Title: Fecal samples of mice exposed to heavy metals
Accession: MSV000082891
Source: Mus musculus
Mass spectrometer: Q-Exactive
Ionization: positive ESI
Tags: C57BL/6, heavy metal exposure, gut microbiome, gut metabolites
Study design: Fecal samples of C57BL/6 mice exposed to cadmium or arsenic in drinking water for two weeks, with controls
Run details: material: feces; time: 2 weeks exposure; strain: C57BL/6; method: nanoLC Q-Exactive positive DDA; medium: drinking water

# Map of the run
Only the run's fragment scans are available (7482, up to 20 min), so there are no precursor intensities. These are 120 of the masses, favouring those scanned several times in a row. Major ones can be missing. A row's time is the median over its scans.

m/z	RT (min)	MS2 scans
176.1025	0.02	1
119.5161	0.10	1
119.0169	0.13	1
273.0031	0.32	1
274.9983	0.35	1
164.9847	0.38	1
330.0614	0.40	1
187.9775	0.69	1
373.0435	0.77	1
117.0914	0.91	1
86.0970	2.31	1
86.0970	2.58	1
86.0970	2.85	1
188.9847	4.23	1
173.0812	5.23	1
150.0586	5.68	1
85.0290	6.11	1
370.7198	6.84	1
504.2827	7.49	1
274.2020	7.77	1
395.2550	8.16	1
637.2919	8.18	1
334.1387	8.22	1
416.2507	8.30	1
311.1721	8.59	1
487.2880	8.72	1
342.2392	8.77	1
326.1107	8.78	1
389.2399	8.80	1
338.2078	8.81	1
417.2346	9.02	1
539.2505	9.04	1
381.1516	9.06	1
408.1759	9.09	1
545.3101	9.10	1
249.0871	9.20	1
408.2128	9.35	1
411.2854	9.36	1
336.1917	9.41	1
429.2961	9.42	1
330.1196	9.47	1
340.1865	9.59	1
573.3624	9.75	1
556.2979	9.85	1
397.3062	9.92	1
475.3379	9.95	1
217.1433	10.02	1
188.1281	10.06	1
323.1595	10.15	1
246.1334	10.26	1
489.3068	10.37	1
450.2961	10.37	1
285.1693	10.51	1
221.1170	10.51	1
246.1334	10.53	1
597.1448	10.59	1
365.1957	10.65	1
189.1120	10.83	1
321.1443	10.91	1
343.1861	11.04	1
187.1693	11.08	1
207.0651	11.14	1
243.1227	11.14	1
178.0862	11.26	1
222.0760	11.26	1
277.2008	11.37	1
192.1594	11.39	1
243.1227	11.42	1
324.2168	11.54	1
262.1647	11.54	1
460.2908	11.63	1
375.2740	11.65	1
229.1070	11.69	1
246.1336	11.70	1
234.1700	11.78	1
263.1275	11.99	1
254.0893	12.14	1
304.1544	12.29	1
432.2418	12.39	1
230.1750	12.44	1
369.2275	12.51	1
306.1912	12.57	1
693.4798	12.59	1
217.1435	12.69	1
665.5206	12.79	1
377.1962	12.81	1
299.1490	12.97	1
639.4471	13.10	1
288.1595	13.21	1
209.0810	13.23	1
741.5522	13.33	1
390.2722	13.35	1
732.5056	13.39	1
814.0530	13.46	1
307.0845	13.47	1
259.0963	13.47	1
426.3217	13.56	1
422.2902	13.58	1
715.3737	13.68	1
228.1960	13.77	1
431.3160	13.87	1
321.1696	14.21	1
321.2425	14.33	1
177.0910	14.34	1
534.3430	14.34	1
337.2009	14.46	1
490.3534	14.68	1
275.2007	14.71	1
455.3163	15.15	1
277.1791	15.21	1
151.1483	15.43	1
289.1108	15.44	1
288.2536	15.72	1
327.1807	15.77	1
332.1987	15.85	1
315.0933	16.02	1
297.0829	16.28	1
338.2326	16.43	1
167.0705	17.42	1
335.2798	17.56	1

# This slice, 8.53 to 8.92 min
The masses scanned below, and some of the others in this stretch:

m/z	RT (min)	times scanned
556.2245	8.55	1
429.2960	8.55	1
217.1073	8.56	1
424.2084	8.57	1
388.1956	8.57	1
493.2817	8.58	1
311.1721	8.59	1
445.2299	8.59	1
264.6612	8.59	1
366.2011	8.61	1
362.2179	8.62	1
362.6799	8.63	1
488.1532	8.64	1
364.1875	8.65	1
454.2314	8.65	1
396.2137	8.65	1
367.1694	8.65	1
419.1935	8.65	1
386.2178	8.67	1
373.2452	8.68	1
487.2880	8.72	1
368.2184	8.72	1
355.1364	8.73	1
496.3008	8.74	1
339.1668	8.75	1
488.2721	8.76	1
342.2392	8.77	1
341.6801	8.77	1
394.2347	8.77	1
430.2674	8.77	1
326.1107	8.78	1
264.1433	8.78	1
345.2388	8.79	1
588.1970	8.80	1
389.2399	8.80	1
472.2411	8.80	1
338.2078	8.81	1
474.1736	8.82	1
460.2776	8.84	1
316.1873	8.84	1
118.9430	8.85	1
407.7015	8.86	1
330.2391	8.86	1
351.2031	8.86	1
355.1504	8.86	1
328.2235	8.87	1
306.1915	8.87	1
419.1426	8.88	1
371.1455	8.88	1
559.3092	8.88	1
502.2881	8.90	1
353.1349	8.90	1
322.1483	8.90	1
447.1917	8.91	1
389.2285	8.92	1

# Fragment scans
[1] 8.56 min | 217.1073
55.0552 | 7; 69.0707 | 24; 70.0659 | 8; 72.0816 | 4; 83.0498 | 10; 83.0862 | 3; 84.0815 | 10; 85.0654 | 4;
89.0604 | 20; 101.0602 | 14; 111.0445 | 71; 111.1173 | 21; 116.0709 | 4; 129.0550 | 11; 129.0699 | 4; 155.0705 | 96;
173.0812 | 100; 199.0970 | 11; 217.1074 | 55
Neutral losses: H2O to 199.0970. Fragments with one fitting formula: 111.1173 C8H15+, 101.0602 C5H9O2+, 89.0604 C4H9O2+, 84.0815 C5H10N+, 83.0498 C5H7O+, 70.0659 C4H8N+, 69.0707 C5H9+, 55.0552 C4H7+. Formula: undetermined. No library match.

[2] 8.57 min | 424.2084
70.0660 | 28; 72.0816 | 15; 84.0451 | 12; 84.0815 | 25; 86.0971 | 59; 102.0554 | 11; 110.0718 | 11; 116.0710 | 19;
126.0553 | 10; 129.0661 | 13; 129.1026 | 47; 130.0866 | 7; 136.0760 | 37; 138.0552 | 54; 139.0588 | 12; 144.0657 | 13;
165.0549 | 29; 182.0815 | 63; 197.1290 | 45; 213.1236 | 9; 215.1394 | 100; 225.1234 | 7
[M+H]+ of C20H29N3O7; a weak lead is Glu-Leu-Tyr, CC(C)CC(NC(=O)C(N)CCC(=O)O)C(=O)NC(Cc1ccc(O)cc1)C(=O)O or something close to it. Class: Polypeptides.
Fragment ions:
- 225.1234: C11H17N2O3+
- 215.1394: C10H19N2O3+
- 213.1236: C10H17N2O3+
- 197.1290: C10H17N2O2+
- 182.0815: C9H12NO3+
- 165.0549: C9H9O3+
- 144.0657: C6H10NO3+
- 138.0552: C7H8NO2+
- 136.0760: C8H10NO+
- 130.0866: C6H12NO2+
- 129.1026: C6H13N2O+
- 129.0661: C5H9N2O2+
- 126.0553: C6H8NO2+
- 116.0710: C5H10NO2+
- 110.0718: C5H8N3+
- 102.0554: C4H8NO2+
- 86.0971: C5H12N+
- 84.0815: C5H10N+
- 84.0451: C4H6NO+
- 72.0816: C4H10N+
- 70.0660: C4H8N+
Possible structures for C20H29N3O7 [M+H]+ (probability):
- Glu-Leu-Tyr, CC(C)CC(NC(=O)C(N)CCC(=O)O)C(=O)NC(Cc1ccc(O)cc1)C(=O)O: 7%
- Leu-Glu-Tyr, CC(C)CC(N)C(=O)NC(CCC(=O)O)C(=O)NC(Cc1ccc(O)cc1)C(=O)O: 5%
- Glu-Ile-Tyr, CCC(C)C(NC(=O)C(N)CCC(=O)O)C(=O)NC(Cc1ccc(O)cc1)C(=O)O: 4%
- Ile-Glu-Tyr, CCC(C)C(N)C(=O)NC(CCC(=O)O)C(=O)NC(Cc1ccc(O)cc1)C(=O)O: 3%
- not listed: 81%

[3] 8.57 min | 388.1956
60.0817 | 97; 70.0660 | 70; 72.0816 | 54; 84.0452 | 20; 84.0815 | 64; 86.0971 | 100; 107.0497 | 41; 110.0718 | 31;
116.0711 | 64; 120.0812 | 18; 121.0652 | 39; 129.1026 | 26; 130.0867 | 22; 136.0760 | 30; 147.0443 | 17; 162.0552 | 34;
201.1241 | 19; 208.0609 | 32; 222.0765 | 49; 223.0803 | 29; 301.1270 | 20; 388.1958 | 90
Fragments with one fitting formula: 120.0812 C8H10N+, 116.0711 C5H10NO2+, 107.0497 C7H7O+, 86.0971 C5H12N+, 84.0815 C5H10N+, 84.0452 C4H6NO+, 72.0816 C4H10N+, 70.0660 C4H8N+, 60.0817 C3H10N+. Formula: undetermined. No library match.

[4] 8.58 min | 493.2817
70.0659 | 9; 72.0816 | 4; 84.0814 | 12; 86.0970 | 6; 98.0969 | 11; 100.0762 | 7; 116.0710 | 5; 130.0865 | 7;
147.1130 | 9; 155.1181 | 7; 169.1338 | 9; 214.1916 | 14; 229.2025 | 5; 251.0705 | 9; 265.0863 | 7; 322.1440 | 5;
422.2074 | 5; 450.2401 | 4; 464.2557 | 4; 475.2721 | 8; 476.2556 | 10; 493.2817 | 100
[M+H]+ of C28H36N4O4; a weak lead is O=C1C2c3cc(ccc3OC2c2ccc(O)cc2)C2CC(O)=NCCCN1CCCCNCCCN2 or something close to it.
Fragment ions:
- 493.2817: precursor
- 476.2556: C28H34N3O4+ (NH3 lost)
- 475.2721: C28H35N4O3+ (H2O lost)
- 464.2557: C27H34N3O4+ (CH3N lost)
- 450.2401: C26H32N3O4+ (C2H5N lost)
- 422.2074: C24H28N3O4+ (C4H9N lost)
- 322.1440: C20H20NO3+
- 265.0863: C17H13O3+
- 251.0705: C16H11O3+
- 229.2025: C11H25N4O+
- 214.1916: C11H24N3O+
- 169.1338: C9H17N2O+
- 155.1181: C8H15N2O+
- 147.1130: C6H15N2O2+
- 130.0865: C6H12NO2+
- 116.0710: C5H10NO2+
- 100.0762: C5H10NO+
- 98.0969: C6H12N+
- 86.0970: C5H12N+
- 84.0814: C5H10N+
- 72.0816: C4H10N+
- 70.0659: C4H8N+
Possible structures for C28H36N4O4 [M+H]+ (probability):
- O=C1C2c3cc(ccc3OC2c2ccc(O)cc2)C2CC(O)=NCCCN1CCCCNCCCN2: 33%
- O=C1CC2NCCCNCCCCN(CCCN1)C(=O)C=Cc1ccc(O)c(c1)Oc1ccc2cc1: 13%
- O=C1CC2NCCCNCCCCN(CCCN1)C(=O)C1c3c(cccc32)OC1c1ccc(O)cc1: 5%
- not listed: 49%

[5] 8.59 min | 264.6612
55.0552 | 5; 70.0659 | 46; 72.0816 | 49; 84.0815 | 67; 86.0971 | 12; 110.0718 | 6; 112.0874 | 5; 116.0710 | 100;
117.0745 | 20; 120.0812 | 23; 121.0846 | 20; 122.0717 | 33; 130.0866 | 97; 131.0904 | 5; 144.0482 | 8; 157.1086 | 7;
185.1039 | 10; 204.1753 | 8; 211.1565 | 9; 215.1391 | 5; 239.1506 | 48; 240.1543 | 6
Formula: undetermined. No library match.

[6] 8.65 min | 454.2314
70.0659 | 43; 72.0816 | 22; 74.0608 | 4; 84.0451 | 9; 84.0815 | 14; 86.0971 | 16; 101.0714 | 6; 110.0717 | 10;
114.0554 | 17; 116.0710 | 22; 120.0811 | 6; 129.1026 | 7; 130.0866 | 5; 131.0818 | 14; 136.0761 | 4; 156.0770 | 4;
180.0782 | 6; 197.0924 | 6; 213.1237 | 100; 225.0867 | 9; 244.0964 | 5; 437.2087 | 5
C20H32N5O7+; most likely C20H31N5O7 as [M+H]+. No structure assigned.
Fragment ions:
- 213.1237: C10H17N2O3+
- 197.0924: C9H13N2O3+
- 180.0782: C8H10N3O2+
- 131.0818: C5H11N2O2+
- 130.0866: C6H12NO2+
- 129.1026: C6H13N2O+
- 120.0811: C8H10N+
- 116.0710: C5H10NO2+
- 114.0554: C5H8NO2+
- 110.0717: C5H8N3+
- 101.0714: C4H9N2O+
- 86.0971: C5H12N+
- 84.0815: C5H10N+
- 84.0451: C4H6NO+
- 72.0816: C4H10N+
- 70.0659: C4H8N+
Possible structures for C20H31N5O7 [M+H]+ (probability):
- CC(=O)NC(C)C(=O)NC(CCC(N)=O)C(=O)N1CCCC1C(=O)N1CCCC1C(=O)O (in silico): 22%
- not listed: 78%

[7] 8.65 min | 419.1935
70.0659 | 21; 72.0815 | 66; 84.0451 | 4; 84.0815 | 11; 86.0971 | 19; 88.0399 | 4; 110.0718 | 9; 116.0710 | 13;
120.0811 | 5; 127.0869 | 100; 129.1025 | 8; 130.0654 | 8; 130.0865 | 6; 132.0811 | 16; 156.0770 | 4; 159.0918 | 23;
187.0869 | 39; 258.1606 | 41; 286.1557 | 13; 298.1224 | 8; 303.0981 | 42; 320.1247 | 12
[M+H]+ of C20H26N4O6; a weak lead is CC(C)C(N)C(=O)NC(Cc1c[nH]c2ccccc12)C(=O)NC(CC(=O)O)C(=O)O or something close to it. Class: Polypeptides.
Fragment ions:
- 320.1247: C15H18N3O5+ (C5H9NO lost)
- 303.0981: C15H15N2O5+
- 286.1557: C16H20N3O2+
- 258.1606: C15H20N3O+
- 187.0869: C11H11N2O+
- 159.0918: C10H11N2+
- 156.0770: C6H10N3O2+
- 132.0811: C9H10N+
- 130.0865: C6H12NO2+
- 130.0654: C9H8N+
- 129.1025: C6H13N2O+
- 127.0869: C6H11N2O+
- 120.0811: C8H10N+
- 116.0710: C5H10NO2+
- 110.0718: C5H8N3+
- 86.0971: C5H12N+
- 84.0815: C5H10N+
- 84.0451: C4H6NO+
- 72.0815: C4H10N+
- 70.0659: C4H8N+
Possible structures for C20H26N4O6 [M+H]+ (probability):
- CC(C)C(N)C(=O)NC(Cc1c[nH]c2ccccc12)C(=O)NC(CC(=O)O)C(=O)O: 11%
- CC(C)C(NC(=O)C(N)Cc1c[nH]c2ccccc12)C(=O)NC(CC(=O)O)C(=O)O: 3%
- not listed: 86%

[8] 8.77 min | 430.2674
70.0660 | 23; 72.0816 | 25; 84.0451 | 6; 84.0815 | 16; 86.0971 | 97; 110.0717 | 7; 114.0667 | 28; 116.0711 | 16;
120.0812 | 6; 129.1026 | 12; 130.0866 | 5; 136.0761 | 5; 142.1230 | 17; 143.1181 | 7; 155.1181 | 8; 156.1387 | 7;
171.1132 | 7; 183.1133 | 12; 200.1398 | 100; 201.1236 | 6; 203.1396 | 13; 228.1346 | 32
C19H36N5O6+; most likely C19H35N5O6 as [M+H]+. No structure assigned.
Fragment ions:
- 228.1346: C10H18N3O3+
- 203.1396: C9H19N2O3+
- 201.1236: C9H17N2O3+
- 200.1398: C9H18N3O2+
- 183.1133: C9H15N2O2+
- 171.1132: C8H15N2O2+
- 156.1387: C9H18NO+
- 155.1181: C8H15N2O+
- 143.1181: C7H15N2O+
- 142.1230: C8H16NO+
- 136.0761: C8H10NO+
- 130.0866: C6H12NO2+
- 129.1026: C6H13N2O+
- 120.0812: C8H10N+
- 116.0711: C5H10NO2+
- 114.0667: C4H8N3O+
- 110.0717: C5H8N3+
- 86.0971: C5H12N+
- 84.0815: C5H10N+
- 84.0451: C4H6NO+
- 72.0816: C4H10N+
- 70.0660: C4H8N+

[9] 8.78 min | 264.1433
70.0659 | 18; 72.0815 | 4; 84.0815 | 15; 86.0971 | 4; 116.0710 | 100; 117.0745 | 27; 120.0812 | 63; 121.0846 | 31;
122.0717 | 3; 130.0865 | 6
Fragments with one fitting formula: 120.0812 C8H10N+, 116.0710 C5H10NO2+, 84.0815 C5H10N+, 70.0659 C4H8N+. Formula: undetermined. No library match.

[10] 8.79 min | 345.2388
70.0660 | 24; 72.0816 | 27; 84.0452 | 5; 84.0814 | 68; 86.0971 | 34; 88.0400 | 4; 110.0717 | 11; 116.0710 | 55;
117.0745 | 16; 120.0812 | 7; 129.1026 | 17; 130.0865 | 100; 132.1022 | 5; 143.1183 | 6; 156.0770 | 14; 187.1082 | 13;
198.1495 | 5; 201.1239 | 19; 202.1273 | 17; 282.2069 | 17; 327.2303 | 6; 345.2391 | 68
C17H33N2O5+; most likely C17H32N2O5 as [M+H]+. No structure assigned.
Fragment ions:
- 345.2391: precursor
- 327.2303: C17H31N2O4+ (H2O lost)
- 282.2069: C16H28NO3+ (CH5NO2 lost)
- 201.1239: C9H17N2O3+
- 198.1495: C11H20NO2+
- 187.1082: C8H15N2O3+
- 143.1183: C7H15N2O+
- 132.1022: C6H14NO2+
- 130.0865: C6H12NO2+
- 129.1026: C6H13N2O+
- 120.0812: C8H10N+
- 116.0710: C5H10NO2+
- 88.0400: C3H6NO2+
- 86.0971: C5H12N+
- 84.0814: C5H10N+
- 84.0452: C4H6NO+
- 72.0816: C4H10N+
- 70.0660: C4H8N+
Possible structures for C17H32N2O5 [M+H]+ (probability):
- NCCCCC(NC(=O)CCCCCCCCCC(=O)O)C(=O)O (in silico): 7%
- NC(CCCCNC(=O)CCCCCCCCCC(=O)O)C(=O)O (in silico): 3%
- not listed: 90%

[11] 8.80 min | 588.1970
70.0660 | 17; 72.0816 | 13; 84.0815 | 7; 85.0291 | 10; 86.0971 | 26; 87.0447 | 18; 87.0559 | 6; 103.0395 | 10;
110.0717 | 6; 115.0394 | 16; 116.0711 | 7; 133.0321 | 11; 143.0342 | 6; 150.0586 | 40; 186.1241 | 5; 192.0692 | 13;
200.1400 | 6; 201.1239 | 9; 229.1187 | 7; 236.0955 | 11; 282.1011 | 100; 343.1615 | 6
Fragments with one fitting formula: 116.0711 C5H10NO2+, 115.0394 C5H7O3+, 103.0395 C4H7O3+, 87.0559 C3H7N2O+, 87.0447 C4H7O2+, 86.0971 C5H12N+, 85.0291 C4H5O2+, 84.0815 C5H10N+, 72.0816 C4H10N+, 70.0660 C4H8N+. Formula: undetermined. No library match.

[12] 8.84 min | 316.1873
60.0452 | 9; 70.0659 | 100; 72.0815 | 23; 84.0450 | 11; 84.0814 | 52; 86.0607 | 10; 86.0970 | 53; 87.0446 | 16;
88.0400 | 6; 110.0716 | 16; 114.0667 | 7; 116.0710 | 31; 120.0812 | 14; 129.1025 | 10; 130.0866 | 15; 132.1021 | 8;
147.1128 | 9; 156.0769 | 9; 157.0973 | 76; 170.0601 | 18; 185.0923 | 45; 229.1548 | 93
C14H26N3O5+; most likely C14H25N3O5 as [M+H]+. No structure assigned.
Fragment ions:
- 229.1548: C11H21N2O3+ (C3H5NO2 lost)
- 185.0923: C8H13N2O3+
- 170.0601: C11H8NO+
- 157.0973: C7H13N2O2+
- 156.0769: C6H10N3O2+
- 147.1128: C6H15N2O2+
- 132.1021: C6H14NO2+
- 130.0866: C6H12NO2+
- 129.1025: C6H13N2O+
- 120.0812: C8H10N+
- 116.0710: C5H10NO2+
- 114.0667: C4H8N3O+
- 110.0716: C5H8N3+
- 88.0400: C3H6NO2+
- 87.0446: C4H7O2+
- 86.0970: C5H12N+
- 86.0607: C4H8NO+
- 84.0814: C5H10N+
- 84.0450: C4H6NO+
- 72.0815: C4H10N+
- 70.0659: C4H8N+
- 60.0452: C2H6NO+
Possible structures for C14H25N3O5 [M+H]+ (probability):
- Ser-Pro-Ile, CCC(C)C(NC(=O)C1CCCN1C(=O)C(N)CO)C(=O)O: 55%
- Ser-Pro-Leu, CC(C)CC(NC(=O)C1CCCN1C(=O)C(N)CO)C(=O)O: 10%
- not listed: 35%

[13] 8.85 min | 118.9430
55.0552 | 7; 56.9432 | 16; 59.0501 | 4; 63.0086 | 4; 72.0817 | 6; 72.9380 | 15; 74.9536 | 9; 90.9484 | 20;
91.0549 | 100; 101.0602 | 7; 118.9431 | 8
Likely iron adduct ion: FeCH3O3+.

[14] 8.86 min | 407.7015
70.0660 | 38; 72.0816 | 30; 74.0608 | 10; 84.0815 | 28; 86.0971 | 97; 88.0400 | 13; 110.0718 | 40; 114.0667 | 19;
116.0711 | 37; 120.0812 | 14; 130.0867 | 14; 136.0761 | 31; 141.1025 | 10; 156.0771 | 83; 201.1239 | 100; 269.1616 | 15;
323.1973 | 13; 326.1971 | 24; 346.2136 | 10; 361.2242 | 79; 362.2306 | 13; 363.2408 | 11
Fragments with one fitting formula: 156.0771 C6H10N3O2+, 120.0812 C8H10N+, 116.0711 C5H10NO2+, 88.0400 C3H6NO2+, 86.0971 C5H12N+, 84.0815 C5H10N+, 74.0608 C3H8NO+, 72.0816 C4H10N+, 70.0660 C4H8N+. Formula: undetermined. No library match.

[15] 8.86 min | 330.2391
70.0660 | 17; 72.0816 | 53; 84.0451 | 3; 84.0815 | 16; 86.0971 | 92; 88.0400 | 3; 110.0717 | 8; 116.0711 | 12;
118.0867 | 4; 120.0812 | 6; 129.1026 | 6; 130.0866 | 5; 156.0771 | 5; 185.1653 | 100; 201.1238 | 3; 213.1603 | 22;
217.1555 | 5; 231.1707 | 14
C16H32N3O4+; most likely C16H31N3O4 as [M+H]+. No structure assigned.
Fragment ions:
- 231.1707: C11H23N2O3+ (C5H9NO lost)
- 217.1555: C10H21N2O3+
- 213.1603: C11H21N2O2+
- 185.1653: C10H21N2O+
- 156.0771: C6H10N3O2+
- 130.0866: C6H12NO2+
- 129.1026: C6H13N2O+
- 120.0812: C8H10N+
- 116.0711: C5H10NO2+
- 110.0717: C5H8N3+
- 86.0971: C5H12N+
- 84.0815: C5H10N+
- 72.0816: C4H10N+
- 70.0660: C4H8N+
Possible structures for C16H31N3O4 [M+H]+ (probability):
- Leu-Val-Val, CC(C)CC(N)C(=O)NC(C(=O)NC(C(=O)O)C(C)C)C(C)C: 11%
- Ile-Val-Val, CCC(C)C(N)C(=O)NC(C(=O)NC(C(=O)O)C(C)C)C(C)C: 5%
- Val-Ile-Val, CCC(C)C(NC(=O)C(N)C(C)C)C(=O)NC(C(=O)O)C(C)C: 5%
- Val-Leu-Val, CC(C)CC(NC(=O)C(N)C(C)C)C(=O)NC(C(=O)O)C(C)C: 3%
- not listed: 76%

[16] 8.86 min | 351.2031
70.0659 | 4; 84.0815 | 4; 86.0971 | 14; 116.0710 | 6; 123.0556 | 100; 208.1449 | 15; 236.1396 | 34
C17H27N4O4+; most likely C17H26N4O4 as [M+H]+. No structure assigned. Class: Carboxylic acids and derivatives.
Fragment ions:
- 236.1396: C12H18N3O2+
- 208.1449: C11H18N3O+
- 123.0556: C6H7N2O+
- 116.0710: C5H10NO2+
- 86.0971: C5H12N+
- 84.0815: C5H10N+

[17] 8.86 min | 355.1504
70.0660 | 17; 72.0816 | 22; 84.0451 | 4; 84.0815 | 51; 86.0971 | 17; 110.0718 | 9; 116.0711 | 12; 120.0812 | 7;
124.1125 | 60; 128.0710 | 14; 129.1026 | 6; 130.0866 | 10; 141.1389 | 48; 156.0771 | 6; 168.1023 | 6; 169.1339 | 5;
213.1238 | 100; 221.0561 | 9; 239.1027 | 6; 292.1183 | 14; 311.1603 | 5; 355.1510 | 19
Tentative composition C16H23N2O7+. Another ion of the same compound would help confirm this.
Fragment ions:
- 355.1510: precursor
- 311.1603: C15H23N2O5+ (CO2 lost)
- 292.1183: C15H18NO5+ (CH5NO2 lost)
- 239.1027: C11H15N2O4+
- 221.0561: C10H9N2O4+
- 213.1238: C10H17N2O3+
- 169.1339: C9H17N2O+
- 168.1023: C9H14NO2+
- 141.1389: C8H17N2+
- 130.0866: C6H12NO2+
- 129.1026: C6H13N2O+
- 128.0710: C6H10NO2+
- 124.1125: C8H14N+
- 120.0812: C8H10N+
- 116.0711: C5H10NO2+
- 86.0971: C5H12N+
- 84.0815: C5H10N+
- 84.0451: C4H6NO+
- 72.0816: C4H10N+
- 70.0660: C4H8N+

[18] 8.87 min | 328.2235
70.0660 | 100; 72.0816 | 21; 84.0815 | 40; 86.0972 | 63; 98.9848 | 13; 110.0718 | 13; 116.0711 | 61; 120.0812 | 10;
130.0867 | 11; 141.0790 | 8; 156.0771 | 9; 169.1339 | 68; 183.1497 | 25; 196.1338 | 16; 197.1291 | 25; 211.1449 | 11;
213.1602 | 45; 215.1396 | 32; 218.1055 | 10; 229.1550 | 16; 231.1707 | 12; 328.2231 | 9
C16H30N3O4+; most likely C16H29N3O4 as [M+H]+. No structure assigned. Class: Carboxylic acids and derivatives.
Fragment ions:
- 328.2231: precursor
- 231.1707: C11H23N2O3+ (C5H7NO lost)
- 229.1550: C11H21N2O3+ (C5H9NO lost)
- 215.1396: C10H19N2O3+
- 213.1602: C11H21N2O2+
- 211.1449: C11H19N2O2+
- 197.1291: C10H17N2O2+
- 196.1338: C11H18NO2+
- 183.1497: C10H19N2O+
- 169.1339: C9H17N2O+
- 156.0771: C6H10N3O2+
- 130.0867: C6H12NO2+
- 120.0812: C8H10N+
- 116.0711: C5H10NO2+
- 110.0718: C5H8N3+
- 86.0972: C5H12N+
- 84.0815: C5H10N+
- 72.0816: C4H10N+
- 70.0660: C4H8N+
Possible structures for C16H29N3O4 [M+H]+ (probability):
- Ile-Val-Pro, CCC(C)C(N)C(=O)NC(C(=O)N1CCCC1C(=O)O)C(C)C: 14%
- Leu-Val-Pro, CC(C)CC(N)C(=O)NC(C(=O)N1CCCC1C(=O)O)C(C)C: 6%
- Val-Ile-Pro, CCC(C)C(NC(=O)C(N)C(C)C)C(=O)N1CCCC1C(=O)O: 6%
- not listed: 74%

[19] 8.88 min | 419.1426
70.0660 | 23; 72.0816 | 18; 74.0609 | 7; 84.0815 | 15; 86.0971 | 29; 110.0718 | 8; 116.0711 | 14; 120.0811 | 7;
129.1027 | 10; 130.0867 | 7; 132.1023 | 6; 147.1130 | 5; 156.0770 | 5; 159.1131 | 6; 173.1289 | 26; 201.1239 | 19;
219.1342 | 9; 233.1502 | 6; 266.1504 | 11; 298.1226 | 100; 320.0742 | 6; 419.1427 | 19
Fragments with one fitting formula: 156.0770 C6H10N3O2+, 147.1130 C6H15N2O2+, 120.0811 C8H10N+, 116.0711 C5H10NO2+, 86.0971 C5H12N+, 84.0815 C5H10N+, 74.0609 C3H8NO+, 72.0816 C4H10N+, 70.0660 C4H8N+. Formula candidates: C16H27N4O5S2+ 0.09. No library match.

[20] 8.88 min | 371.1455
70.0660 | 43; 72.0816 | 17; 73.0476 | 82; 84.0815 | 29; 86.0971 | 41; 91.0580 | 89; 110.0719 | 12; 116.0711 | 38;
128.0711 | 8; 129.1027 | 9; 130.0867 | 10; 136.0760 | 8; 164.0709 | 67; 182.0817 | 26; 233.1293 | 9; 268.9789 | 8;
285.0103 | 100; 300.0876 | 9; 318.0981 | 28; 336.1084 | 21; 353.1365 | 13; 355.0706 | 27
Tentative composition C16H23N2O8+. Another ion of the same compound would help confirm this.
Fragment ions:
- 353.1365: C16H21N2O7+ (H2O lost)
- 336.1084: C16H18NO7+ (H2O + NH3 lost)
- 318.0981: C16H16NO6+ (2 H2O + NH3 lost)
- 300.0876: C16H14NO5+
- 233.1293: C13H17N2O2+
- 182.0817: C9H12NO3+
- 164.0709: C9H10NO2+
- 136.0760: C8H10NO+
- 130.0867: C6H12NO2+
- 129.1027: C6H13N2O+
- 128.0711: C6H10NO2+
- 116.0711: C5H10NO2+
- 86.0971: C5H12N+
- 84.0815: C5H10N+
- 72.0816: C4H10N+
- 70.0660: C4H8N+

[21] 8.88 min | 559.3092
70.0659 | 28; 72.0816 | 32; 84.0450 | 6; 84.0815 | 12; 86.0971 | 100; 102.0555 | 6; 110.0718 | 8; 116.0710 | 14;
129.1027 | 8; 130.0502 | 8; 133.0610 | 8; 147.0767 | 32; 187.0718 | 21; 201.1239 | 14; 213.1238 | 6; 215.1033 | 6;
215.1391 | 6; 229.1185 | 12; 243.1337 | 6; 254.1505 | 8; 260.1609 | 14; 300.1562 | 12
Tentative composition C24H43N6O9+. Another ion of the same compound would help confirm this.
Fragment ions:
- 300.1562: C13H22N3O5+
- 260.1609: C11H22N3O4+
- 254.1505: C12H20N3O3+
- 229.1185: C10H17N2O4+
- 215.1391: C10H19N2O3+
- 215.1033: C9H15N2O4+
- 213.1238: C10H17N2O3+
- 201.1239: C9H17N2O3+
- 187.0718: C7H11N2O4+
- 147.0767: C5H11N2O3+
- 133.0610: C4H9N2O3+
- 130.0502: C5H8NO3+
- 129.1027: C6H13N2O+
- 116.0710: C5H10NO2+
- 110.0718: C5H8N3+
- 102.0555: C4H8NO2+
- 86.0971: C5H12N+
- 84.0815: C5H10N+
- 84.0450: C4H6NO+
- 72.0816: C4H10N+
- 70.0659: C4H8N+

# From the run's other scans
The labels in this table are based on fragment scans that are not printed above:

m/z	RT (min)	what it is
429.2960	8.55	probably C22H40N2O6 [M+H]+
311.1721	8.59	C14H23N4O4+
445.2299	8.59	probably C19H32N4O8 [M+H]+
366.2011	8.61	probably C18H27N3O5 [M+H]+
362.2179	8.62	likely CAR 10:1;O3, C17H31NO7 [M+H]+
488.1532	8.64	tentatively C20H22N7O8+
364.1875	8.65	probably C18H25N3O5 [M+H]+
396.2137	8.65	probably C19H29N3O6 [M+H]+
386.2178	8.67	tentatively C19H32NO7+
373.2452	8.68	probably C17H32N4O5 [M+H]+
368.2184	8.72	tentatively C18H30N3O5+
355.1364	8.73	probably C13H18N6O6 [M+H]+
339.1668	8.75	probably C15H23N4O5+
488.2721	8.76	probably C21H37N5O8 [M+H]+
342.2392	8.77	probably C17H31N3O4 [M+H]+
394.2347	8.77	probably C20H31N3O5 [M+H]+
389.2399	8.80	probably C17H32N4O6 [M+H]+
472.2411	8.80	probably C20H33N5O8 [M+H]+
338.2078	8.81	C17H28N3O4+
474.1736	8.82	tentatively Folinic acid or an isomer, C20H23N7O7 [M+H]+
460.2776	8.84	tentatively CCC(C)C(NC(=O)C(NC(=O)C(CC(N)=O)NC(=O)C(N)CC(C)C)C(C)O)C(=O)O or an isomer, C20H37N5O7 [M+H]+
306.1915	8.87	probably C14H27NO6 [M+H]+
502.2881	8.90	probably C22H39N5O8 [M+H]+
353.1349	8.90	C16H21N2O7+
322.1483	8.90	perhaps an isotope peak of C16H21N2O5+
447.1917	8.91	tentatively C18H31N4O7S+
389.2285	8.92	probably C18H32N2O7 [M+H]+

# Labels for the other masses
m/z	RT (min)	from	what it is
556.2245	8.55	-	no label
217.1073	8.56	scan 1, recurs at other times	no label (perhaps background, or a peak's tail)
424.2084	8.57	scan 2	tentatively Glu-Leu-Tyr or an isomer, C20H29N3O7 [M+H]+
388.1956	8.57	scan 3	no label
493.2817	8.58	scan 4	tentatively O=C1C2c3cc(ccc3OC2c2ccc(O)cc2)C2CC(O)=NCCCN1CCCCNCCCN2 or an isomer, C28H36N4O4 [M+H]+
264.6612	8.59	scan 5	no label
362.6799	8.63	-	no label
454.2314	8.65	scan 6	probably C20H31N5O7 [M+H]+
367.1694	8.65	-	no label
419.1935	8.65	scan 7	tentatively CC(C)C(N)C(=O)NC(Cc1c[nH]c2ccccc12)C(=O)NC(CC(=O)O)C(=O)O or an isomer, C20H26N4O6 [M+H]+
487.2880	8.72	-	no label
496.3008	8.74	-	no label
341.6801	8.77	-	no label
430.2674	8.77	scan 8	probably C19H35N5O6 [M+H]+
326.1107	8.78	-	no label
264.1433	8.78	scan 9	no label
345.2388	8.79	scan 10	probably C17H32N2O5 [M+H]+
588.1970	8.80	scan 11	no label
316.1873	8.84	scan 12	probably C14H25N3O5 [M+H]+
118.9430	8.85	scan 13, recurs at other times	probably an iron adduct ion (perhaps background, or a peak's tail)
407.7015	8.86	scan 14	no label
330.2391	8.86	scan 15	probably C16H31N3O4 [M+H]+
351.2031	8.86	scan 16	probably C17H26N4O4 [M+H]+
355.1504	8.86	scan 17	tentatively C16H23N2O7+
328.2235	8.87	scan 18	probably C16H29N3O4 [M+H]+
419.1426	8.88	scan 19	no label
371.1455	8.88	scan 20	tentatively C16H23N2O8+
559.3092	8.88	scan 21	tentatively C24H43N6O9+